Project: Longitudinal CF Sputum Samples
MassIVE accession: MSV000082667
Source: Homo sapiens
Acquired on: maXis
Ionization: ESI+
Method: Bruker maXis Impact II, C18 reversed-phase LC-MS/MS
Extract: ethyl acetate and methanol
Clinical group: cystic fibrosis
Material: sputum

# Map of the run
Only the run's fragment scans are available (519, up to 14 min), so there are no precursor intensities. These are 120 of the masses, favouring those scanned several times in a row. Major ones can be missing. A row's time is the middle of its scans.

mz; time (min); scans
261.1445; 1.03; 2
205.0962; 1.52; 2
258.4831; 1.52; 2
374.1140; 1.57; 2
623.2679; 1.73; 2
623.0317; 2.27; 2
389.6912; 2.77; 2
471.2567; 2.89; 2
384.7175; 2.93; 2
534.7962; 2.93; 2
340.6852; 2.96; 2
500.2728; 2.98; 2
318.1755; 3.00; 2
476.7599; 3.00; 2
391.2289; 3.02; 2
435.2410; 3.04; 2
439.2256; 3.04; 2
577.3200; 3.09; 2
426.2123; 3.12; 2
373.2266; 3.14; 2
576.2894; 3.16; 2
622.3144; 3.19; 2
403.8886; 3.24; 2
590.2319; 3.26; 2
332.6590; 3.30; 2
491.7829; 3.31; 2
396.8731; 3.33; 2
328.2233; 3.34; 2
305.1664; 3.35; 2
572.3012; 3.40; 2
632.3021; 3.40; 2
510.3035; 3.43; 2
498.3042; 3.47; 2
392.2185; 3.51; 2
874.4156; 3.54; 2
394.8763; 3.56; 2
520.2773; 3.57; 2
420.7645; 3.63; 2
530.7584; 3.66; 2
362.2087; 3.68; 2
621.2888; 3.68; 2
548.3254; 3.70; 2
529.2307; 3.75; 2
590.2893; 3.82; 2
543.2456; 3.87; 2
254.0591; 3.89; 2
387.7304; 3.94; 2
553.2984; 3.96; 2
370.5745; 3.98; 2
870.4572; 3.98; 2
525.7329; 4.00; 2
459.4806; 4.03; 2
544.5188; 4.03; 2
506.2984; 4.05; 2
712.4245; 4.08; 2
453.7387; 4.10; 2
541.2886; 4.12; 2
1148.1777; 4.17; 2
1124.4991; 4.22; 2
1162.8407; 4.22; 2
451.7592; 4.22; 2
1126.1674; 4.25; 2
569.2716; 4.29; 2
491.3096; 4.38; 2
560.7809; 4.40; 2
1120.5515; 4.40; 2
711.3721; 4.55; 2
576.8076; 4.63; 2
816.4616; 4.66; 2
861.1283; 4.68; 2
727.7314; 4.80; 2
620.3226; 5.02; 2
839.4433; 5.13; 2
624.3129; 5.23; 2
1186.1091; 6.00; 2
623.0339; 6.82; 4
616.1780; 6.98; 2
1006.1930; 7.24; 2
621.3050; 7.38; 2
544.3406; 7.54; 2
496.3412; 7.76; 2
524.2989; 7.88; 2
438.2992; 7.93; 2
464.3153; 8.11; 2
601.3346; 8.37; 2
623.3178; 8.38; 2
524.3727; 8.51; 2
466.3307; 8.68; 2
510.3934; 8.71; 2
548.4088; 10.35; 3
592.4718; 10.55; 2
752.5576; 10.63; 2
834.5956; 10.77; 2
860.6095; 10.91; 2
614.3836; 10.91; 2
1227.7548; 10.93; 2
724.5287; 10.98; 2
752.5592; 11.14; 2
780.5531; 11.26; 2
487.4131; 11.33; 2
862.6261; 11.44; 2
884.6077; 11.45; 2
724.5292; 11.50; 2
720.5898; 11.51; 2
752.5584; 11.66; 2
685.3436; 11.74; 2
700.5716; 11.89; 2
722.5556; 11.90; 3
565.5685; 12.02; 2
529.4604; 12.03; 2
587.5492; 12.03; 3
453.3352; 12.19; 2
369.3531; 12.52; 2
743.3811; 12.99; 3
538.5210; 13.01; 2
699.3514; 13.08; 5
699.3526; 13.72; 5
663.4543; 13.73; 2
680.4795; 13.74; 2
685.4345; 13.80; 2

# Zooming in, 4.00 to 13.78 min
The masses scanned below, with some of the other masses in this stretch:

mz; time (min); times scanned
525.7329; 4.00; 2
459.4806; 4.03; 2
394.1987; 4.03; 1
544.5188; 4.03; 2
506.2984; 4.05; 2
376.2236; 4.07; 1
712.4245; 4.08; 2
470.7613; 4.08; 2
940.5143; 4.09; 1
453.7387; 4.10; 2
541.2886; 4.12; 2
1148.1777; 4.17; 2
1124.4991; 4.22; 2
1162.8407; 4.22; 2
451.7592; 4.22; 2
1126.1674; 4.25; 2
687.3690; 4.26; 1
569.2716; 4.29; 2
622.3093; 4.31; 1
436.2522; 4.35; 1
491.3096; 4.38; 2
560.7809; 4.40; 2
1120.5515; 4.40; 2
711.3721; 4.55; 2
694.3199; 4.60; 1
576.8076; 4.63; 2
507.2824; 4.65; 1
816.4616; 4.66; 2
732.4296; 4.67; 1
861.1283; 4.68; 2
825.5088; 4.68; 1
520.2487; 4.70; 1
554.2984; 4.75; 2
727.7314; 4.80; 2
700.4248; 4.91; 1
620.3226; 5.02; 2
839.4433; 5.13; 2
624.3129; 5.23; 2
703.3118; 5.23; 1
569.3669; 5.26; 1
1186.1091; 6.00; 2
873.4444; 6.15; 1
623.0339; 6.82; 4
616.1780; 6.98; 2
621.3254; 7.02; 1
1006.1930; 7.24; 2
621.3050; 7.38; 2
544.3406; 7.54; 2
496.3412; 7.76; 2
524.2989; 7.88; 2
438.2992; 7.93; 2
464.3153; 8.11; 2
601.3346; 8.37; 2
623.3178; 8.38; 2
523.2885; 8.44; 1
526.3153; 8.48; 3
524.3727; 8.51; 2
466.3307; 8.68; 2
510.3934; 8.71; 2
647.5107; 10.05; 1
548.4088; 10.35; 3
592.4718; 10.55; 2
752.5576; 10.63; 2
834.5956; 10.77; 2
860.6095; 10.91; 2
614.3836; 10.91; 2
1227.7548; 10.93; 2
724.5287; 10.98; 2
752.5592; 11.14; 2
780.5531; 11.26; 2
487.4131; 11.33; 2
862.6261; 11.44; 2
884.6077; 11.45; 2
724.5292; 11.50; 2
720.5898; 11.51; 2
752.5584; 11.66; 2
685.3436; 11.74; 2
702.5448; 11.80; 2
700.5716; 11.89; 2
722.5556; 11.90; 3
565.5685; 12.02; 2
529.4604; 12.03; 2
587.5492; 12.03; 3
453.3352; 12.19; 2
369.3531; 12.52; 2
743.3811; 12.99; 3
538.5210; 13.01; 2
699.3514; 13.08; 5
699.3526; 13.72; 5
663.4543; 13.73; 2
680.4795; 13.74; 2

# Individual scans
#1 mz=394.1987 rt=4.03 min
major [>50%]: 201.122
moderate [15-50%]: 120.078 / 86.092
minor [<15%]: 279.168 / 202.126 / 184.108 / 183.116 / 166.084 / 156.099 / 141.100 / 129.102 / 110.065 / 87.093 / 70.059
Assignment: Tentative composition C19H28N3O6+. This spectrum alone may not be enough to confirm it.

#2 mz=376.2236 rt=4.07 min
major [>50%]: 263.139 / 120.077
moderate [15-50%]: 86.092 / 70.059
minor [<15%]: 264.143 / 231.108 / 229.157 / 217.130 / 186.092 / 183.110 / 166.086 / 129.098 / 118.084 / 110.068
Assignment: Assigned ions: 263.139 C14H19N2O3+, 186.092 C12H12NO+, 166.086 C9H12NO2+. Ion C20H30N3O4+, likely [M+H]+ of C20H29N3O4; structure open. Estimated probability 0.72.
Possible structures for C20H29N3O4 [M+H]+ (probability): Ile-Pro-Phe, CCC(C)C(N)C(=O)N1CCCC1C(=O)NC(Cc1ccccc1)C(=O)O, p=7%; Leu-Pro-Phe, CC(C)CC(N)C(=O)N1CCCC1C(=O)NC(Cc1ccccc1)C(=O)O, p=6%; none of these, p=87%

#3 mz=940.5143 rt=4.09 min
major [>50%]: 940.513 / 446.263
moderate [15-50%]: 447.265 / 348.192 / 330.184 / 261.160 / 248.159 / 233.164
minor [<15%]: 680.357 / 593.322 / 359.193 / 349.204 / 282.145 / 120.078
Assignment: Tentative composition C46H70N9O12+. Estimated probability 0.68.

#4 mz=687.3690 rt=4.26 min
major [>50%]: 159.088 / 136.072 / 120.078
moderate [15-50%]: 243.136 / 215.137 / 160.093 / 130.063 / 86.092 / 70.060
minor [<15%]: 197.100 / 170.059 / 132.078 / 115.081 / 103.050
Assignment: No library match. Formula: undetermined. Small ions: 103.050 C3H7N2O2+.

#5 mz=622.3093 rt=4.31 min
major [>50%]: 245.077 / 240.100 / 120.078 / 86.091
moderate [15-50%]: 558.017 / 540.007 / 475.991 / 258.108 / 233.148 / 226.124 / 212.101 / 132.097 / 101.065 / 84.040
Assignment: Ion C29H44N5O10+, likely [M+H]+ of C29H43N5O10; structure open. This scan alone may not settle the call. Estimated probability 0.89.
Possible structures for C29H43N5O10 [M+H]+ (probability): CCC(C)C(NC(=O)C(CC(=O)O)NC(=O)C(N)CCC(=O)O)C(=O)NC(C(=O)NC(Cc1ccccc1)C(=O)O)C(C)C (in silico), p=11%; none of these, p=89%

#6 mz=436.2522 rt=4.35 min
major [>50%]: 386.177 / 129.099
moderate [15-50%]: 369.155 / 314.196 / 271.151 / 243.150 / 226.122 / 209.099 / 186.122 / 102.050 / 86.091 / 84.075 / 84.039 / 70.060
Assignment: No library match. Formula: undetermined.

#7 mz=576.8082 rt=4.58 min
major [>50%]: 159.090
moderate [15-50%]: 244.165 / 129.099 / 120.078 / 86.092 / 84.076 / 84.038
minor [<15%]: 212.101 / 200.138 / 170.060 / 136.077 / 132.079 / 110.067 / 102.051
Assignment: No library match. Formula: undetermined.

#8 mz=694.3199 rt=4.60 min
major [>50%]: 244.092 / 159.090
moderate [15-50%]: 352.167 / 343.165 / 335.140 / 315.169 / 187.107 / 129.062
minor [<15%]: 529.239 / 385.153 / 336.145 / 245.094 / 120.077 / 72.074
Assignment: Peaks explained: 529.239 C25H33N6O7+, 335.140 C20H19N2O3+, 244.092 C9H14N3O5+, 187.107 C8H15N2O3+. Ion C34H44N7O9+, likely [M+H]+ of C34H43N7O9; structure open. Estimated probability 0.85.

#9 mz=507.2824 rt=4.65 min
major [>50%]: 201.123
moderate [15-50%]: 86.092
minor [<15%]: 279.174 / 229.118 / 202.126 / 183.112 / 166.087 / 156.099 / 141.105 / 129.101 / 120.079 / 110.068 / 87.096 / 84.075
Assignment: Tentatively CC(C)CC(NC(=O)C(NC(=O)C(N)CCC(=O)O)C(C)C)C(=O)NC(Cc1ccccc1)C(=O)O or a related isomer (C25H38N4O7, [M+H]+). Estimated probability 0.53. Class: Polypeptides.

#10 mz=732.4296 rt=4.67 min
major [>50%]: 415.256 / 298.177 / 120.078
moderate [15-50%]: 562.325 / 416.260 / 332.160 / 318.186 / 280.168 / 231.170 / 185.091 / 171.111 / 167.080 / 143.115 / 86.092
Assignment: Fragments: 415.256 C19H35N4O6+, 318.186 C22H24NO+, 231.170 C11H23N2O3+. Ion C36H58N7O9+, likely [M+H]+ of C36H57N7O9; structure open. Estimated probability 0.90.

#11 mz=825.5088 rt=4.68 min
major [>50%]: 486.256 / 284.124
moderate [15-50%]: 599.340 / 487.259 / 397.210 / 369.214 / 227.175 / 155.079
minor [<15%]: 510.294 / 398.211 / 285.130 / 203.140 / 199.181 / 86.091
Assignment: Fragment formulas: 510.294 C24H40N5O7+, 486.256 C21H36N5O8+, 227.175 C12H23N2O2+, 203.140 C9H19N2O3+, 199.181 C11H23N2O+. Tentative composition C39H69N8O11+. Estimated probability 0.76.

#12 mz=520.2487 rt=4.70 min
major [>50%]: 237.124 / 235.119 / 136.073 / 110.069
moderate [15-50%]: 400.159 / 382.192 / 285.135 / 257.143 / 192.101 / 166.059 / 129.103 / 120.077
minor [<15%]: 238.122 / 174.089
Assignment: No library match. Formula: undetermined.

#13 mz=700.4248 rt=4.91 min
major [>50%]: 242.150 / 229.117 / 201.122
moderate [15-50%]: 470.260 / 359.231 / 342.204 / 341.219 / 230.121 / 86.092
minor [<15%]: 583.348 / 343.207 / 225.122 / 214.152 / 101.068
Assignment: Peaks explained: 470.260 C21H36N5O7+, 242.150 C11H20N3O3+. Ion C32H58N7O10+, likely [M+H]+ of C32H57N7O10; structure open. Estimated probability 0.90. Class: Carboxylic acids and derivatives.

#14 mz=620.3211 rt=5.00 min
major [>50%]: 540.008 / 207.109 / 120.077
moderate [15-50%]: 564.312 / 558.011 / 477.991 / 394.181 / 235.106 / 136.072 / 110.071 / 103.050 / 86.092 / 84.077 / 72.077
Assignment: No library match. Formula: undetermined. Small ions: 110.071 C5H8N3+, 103.050 C3H7N2O2+.

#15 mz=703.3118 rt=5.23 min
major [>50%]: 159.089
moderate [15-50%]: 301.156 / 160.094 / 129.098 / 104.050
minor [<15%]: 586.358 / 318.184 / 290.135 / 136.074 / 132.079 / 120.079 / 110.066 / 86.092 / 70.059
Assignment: Peaks explained: 301.156 C17H21N2O3+, 104.050 C7H6N+. Tentative composition C33H47N6O9S+. Estimated probability 0.62.

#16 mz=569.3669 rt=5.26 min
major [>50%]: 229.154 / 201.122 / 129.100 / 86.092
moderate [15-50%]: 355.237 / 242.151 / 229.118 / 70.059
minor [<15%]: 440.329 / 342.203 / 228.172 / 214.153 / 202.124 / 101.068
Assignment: Peaks explained: 342.203 C16H28N3O5+, 229.154 C11H21N2O3+, 229.118 C10H17N2O4+. Ion C27H49N6O7+, likely [M+H]+ of C27H48N6O7; structure open. Estimated probability 0.71.

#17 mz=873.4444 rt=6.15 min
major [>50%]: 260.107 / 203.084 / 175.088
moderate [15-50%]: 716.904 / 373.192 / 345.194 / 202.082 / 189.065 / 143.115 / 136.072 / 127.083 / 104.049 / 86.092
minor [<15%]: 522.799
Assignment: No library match. Formula: undetermined. Small ions: 104.049 C7H6N+.

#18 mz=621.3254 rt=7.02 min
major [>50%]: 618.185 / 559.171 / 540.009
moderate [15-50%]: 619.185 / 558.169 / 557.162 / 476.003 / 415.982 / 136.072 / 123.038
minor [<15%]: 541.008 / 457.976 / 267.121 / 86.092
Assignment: Tentative composition C29H45N6O9+. This scan alone may not settle the call. Much of the strong signal is not assigned to this ion.

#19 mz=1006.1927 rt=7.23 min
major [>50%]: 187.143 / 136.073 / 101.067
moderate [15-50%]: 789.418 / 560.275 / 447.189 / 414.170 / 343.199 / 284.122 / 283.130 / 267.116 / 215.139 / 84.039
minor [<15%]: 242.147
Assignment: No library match. Formula: undetermined.

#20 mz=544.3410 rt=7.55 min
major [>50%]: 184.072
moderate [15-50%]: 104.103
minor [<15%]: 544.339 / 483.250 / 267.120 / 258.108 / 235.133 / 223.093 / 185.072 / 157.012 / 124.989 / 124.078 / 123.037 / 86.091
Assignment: The ion is C28H51NO7P+. This scan alone may not settle the call. Estimated probability 0.98.

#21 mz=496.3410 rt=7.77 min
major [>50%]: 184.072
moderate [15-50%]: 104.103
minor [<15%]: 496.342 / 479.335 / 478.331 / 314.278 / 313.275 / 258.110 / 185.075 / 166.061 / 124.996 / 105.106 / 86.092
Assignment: Tentative composition C24H51NO7P+. This scan alone may not settle the call.

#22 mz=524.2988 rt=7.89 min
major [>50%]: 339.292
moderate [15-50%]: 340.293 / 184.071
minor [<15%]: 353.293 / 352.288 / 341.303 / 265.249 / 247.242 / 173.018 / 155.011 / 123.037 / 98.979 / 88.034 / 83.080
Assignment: Tentative composition C24H47NO9P+. This scan alone may not settle the call.

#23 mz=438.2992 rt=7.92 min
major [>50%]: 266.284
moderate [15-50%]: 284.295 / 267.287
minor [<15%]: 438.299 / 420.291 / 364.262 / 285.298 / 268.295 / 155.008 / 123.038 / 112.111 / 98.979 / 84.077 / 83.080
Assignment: Tentatively the lipid LPE O-16:1 (C21H44NO6P, [M+H]+). This ion alone may not settle the call. Estimated probability 0.63.

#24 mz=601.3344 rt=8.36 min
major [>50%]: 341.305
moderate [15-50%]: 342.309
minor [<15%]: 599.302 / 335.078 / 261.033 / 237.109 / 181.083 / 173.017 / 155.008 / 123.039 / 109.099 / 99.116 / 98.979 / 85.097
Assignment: Tentatively the lipid LPI 18:0 (C27H53O12P, [M+H]+). This ion alone may not settle the call. Estimated probability 0.58.

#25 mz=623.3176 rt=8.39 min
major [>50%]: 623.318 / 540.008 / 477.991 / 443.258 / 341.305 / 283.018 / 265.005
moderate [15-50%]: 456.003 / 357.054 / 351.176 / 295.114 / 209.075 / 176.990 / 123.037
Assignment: Elutes with scan 24, and together they fit one molecule, C27H53O12P, as [M+H]+ there and [M+Na]+ here. Fragment formulas: 357.054 C9H19NaO11P+, 341.305 C21H41O3+, 283.018 C6H13NaO9P+. Tentatively the lipid LPI 18:0 (C27H53O12P, [M+Na]+).

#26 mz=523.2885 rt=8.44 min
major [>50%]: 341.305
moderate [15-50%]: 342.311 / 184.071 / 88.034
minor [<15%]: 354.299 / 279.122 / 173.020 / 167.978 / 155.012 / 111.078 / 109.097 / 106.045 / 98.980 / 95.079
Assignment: Tentative composition C24H39N6O7+. This spectrum alone may not be enough to confirm it.

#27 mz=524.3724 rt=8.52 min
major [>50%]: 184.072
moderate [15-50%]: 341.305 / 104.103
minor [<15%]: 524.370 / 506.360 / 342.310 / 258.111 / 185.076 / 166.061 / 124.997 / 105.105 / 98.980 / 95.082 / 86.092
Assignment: The ion is C26H55NO7P+. Estimated probability 0.98. Class: Glycerophospholipids. This scan alone may not settle the call.

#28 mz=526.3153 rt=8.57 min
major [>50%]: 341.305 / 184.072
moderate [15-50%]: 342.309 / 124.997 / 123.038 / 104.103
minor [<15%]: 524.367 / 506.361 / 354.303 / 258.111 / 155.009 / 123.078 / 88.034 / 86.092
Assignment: The ion is C24H49NO9P+. Estimated probability 0.91. Class: Glycerophospholipids. This scan alone may not settle the call.

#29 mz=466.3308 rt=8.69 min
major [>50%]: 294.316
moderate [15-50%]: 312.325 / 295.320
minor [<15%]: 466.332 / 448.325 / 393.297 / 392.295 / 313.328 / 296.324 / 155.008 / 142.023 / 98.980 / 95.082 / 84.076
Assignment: Tentatively the lipid LPE O-18:1 (C23H48NO6P, [M+H]+). This ion alone may not settle the call. Estimated probability 0.59.

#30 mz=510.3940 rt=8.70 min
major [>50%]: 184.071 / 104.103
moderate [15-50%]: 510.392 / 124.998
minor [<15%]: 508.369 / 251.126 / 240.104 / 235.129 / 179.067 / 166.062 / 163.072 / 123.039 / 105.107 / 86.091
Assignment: The ion is C26H57NO6P+. This scan alone may not settle the call. Much of the strong signal is not assigned to this ion.

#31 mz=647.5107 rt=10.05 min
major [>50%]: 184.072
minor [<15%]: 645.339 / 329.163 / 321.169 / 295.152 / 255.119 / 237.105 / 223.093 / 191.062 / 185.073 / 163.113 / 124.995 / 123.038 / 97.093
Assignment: The ion is C35H72N2O6P+.

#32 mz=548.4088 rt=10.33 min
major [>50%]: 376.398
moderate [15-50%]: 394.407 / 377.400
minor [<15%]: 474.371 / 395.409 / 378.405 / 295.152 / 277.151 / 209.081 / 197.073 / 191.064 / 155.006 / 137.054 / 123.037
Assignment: Tentative composition C29H59NO6P+. This scan alone may not settle the call.

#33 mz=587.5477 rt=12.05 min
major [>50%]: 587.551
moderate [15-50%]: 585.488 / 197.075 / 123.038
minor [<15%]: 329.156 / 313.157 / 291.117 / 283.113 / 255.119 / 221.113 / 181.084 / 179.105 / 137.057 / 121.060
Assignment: Tentative composition C36H72N2NaO2+. This ion alone may not settle the call.

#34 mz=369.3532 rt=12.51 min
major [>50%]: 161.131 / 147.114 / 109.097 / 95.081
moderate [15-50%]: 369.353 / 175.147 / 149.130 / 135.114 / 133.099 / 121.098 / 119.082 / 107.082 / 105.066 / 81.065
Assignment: The ion is C27H45+. This scan alone may not settle the call. Much of the strong signal is not assigned to this ion.

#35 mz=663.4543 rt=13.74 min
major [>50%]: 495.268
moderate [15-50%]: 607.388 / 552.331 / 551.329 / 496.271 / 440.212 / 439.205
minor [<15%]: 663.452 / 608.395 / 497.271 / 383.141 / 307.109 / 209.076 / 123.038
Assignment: Fragments: 607.388 C38H56O4P+, 551.329 C34H48O4P+, 495.268 C30H40O4P+, 439.205 C26H32O4P+. [M+H]+ of C42H63O4P; best candidate, uncertain: Tris(2,4-di-tert-butylphenyl)phosphate, CC(C)(C)c1ccc(OP(=O)(Oc2ccc(C(C)(C)C)cc2C(C)(C)C)Oc2ccc(C(C)(C)C)cc2C(C)(C)C)c(C(C)(C)C)c1. Estimated probability 0.52. Class: Organic phosphoric acids and derivatives.
Possible structures for C42H63O4P [M+H]+ (probability): Tris(2,4-di-tert-butylphenyl)phosphate, CC(C)(C)c1ccc(OP(=O)(Oc2ccc(C(C)(C)C)cc2C(C)(C)C)Oc2ccc(C(C)(C)C)cc2C(C)(C)C)c(C(C)(C)C)c1, p=52%; none of these, p=48%

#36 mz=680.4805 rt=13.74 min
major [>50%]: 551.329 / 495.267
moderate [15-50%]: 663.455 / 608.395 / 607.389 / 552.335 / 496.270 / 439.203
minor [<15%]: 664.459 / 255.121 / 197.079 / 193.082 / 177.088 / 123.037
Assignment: Comes out with scan 35, and together they fit one molecule, C42H63O4P, as [M+H]+ there and [M+NH4]+ here. Assigned product ions: 607.389 C38H56O4P+, 551.329 C34H48O4P+, 495.267 C30H40O4P+, 439.203 C26H32O4P+. Likely Tris(2,4-di-tert-butylphenyl)phosphate, CC(C)(C)c1ccc(OP(=O)(Oc2ccc(C(C)(C)C)cc2C(C)(C)C)Oc2ccc(C(C)(C)C)cc2C(C)(C)C)c(C(C)(C)C)c1 or a close isomer (C42H63O4P, [M+NH4]+). Estimated probability 0.82. Class: Organic phosphoric acids and derivatives.
Possible structures for C42H63O4P [M+NH4]+ (probability): Tris(2,4-di-tert-butylphenyl)phosphate, CC(C)(C)c1ccc(OP(=O)(Oc2ccc(C(C)(C)C)cc2C(C)(C)C)Oc2ccc(C(C)(C)C)cc2C(C)(C)C)c(C(C)(C)C)c1, p=38%; none of these, p=62%

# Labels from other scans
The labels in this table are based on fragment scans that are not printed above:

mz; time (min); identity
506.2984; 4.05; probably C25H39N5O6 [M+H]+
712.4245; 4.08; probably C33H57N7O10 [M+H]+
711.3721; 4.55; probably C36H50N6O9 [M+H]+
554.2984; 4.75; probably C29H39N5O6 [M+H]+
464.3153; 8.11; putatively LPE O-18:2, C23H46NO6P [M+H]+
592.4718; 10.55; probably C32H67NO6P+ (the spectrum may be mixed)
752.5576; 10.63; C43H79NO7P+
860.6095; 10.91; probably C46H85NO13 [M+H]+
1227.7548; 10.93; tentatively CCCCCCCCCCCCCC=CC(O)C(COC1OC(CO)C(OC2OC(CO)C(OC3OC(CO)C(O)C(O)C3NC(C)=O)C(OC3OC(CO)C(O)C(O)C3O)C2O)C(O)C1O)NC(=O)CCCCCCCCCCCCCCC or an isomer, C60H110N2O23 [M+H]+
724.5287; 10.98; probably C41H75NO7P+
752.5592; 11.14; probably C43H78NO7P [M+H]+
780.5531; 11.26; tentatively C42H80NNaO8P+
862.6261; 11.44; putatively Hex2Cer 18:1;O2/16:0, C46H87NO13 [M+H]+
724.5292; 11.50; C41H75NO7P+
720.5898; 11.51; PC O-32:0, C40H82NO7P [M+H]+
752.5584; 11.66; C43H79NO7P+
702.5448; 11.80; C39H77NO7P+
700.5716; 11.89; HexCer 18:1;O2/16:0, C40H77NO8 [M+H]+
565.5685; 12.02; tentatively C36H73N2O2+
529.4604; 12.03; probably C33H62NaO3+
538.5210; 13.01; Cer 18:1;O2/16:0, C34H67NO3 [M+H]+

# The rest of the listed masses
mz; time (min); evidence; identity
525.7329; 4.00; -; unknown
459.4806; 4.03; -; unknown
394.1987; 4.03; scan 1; tentatively C19H28N3O6+
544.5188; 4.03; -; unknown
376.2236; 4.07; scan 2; probably C20H29N3O4 [M+H]+
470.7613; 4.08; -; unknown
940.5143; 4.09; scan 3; tentatively C46H70N9O12+
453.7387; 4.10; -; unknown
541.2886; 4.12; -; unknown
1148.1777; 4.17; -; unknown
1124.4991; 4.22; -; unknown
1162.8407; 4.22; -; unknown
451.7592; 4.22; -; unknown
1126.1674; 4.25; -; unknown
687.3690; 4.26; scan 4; unknown
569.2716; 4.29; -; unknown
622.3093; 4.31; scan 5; probably C29H43N5O10 [M+H]+
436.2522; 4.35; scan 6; unknown
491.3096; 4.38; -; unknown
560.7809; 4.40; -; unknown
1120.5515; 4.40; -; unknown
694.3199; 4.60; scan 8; probably C34H43N7O9 [M+H]+
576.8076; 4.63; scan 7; unknown
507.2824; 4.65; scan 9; tentatively CC(C)CC(NC(=O)C(NC(=O)C(N)CCC(=O)O)C(C)C)C(=O)NC(Cc1ccccc1)C(=O)O or an isomer, C25H38N4O7 [M+H]+
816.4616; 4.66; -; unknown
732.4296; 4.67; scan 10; probably C36H57N7O9 [M+H]+
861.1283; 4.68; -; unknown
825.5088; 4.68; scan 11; tentatively C39H69N8O11+
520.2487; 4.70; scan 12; unknown
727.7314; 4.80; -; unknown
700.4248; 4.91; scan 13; probably C32H57N7O10 [M+H]+
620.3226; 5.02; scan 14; unknown
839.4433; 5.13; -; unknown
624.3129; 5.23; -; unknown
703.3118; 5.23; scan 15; tentatively C33H47N6O9S+
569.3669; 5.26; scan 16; probably C27H48N6O7 [M+H]+
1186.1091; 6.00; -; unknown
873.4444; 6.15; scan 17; unknown
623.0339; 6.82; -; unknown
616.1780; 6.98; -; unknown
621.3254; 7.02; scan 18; tentatively C29H45N6O9+ (the spectrum may be mixed)
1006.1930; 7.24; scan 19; unknown
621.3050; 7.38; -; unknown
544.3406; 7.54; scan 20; probably C28H51NO7P+
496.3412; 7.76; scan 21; tentatively C24H51NO7P+
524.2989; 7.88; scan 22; tentatively C24H47NO9P+
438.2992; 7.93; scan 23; tentatively LPE O-16:1, C21H44NO6P [M+H]+
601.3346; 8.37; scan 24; tentatively LPI 18:0, C27H53O12P [M+H]+
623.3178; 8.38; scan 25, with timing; probably [M+Na]+ of the molecule that gives 601.3346 (tentatively LPI 18:0)
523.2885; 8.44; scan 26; tentatively C24H39N6O7+
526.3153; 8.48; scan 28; probably C24H49NO9P+
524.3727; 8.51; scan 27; probably C26H55NO7P+
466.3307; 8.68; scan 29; tentatively LPE O-18:1, C23H48NO6P [M+H]+
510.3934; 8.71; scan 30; probably C26H57NO6P+ (the spectrum may be mixed)
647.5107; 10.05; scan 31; probably C35H72N2O6P+
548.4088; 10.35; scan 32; tentatively C29H59NO6P+
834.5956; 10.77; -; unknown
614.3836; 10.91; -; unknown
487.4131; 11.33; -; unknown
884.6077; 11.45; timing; probably [M+Na]+ of the molecule that gives 862.6261 (putatively Hex2Cer 18:1;O2/16:0)
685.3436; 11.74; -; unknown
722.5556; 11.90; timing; probably [M+Na]+ of the molecule that gives 700.5716 (HexCer 18:1;O2/16:0)
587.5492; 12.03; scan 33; tentatively C36H72N2NaO2+
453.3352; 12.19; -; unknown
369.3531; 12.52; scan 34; probably C27H45+ (the spectrum may be mixed)
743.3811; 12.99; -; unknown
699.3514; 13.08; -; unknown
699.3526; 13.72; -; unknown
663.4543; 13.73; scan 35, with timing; probably [M+H]+ of the molecule that gives 680.4795 (likely Tris(2,4-di-tert-butylphenyl)phosphate or an isomer), usually a lab contaminant
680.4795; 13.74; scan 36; likely Tris(2,4-di-tert-butylphenyl)phosphate or an isomer, C42H63O4P [M+NH4]+, usually a lab contaminant

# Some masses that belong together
- At 8.37 min, 2 masses probably come from one molecule, tentatively LPI 18:0 (C27H53O12P): 601.3346 [M+H]+ and 623.3178 [M+Na]+.
- At 11.44 min, 2 masses probably come from one molecule, putatively Hex2Cer 18:1;O2/16:0 (C46H87NO13): 862.6261 [M+H]+ and 884.6077 [M+Na]+.
- At 11.89 min, 2 masses probably come from one molecule, HexCer 18:1;O2/16:0 (C40H77NO8): 700.5716 [M+H]+ and 722.5556 [M+Na]+.
- At 13.74 min, 2 masses probably come from one molecule, likely Tris(2,4-di-tert-butylphenyl)phosphate or an isomer (C42H63O4P), usually a lab contaminant: 680.4795 [M+NH4]+ and 663.4543 [M+H]+.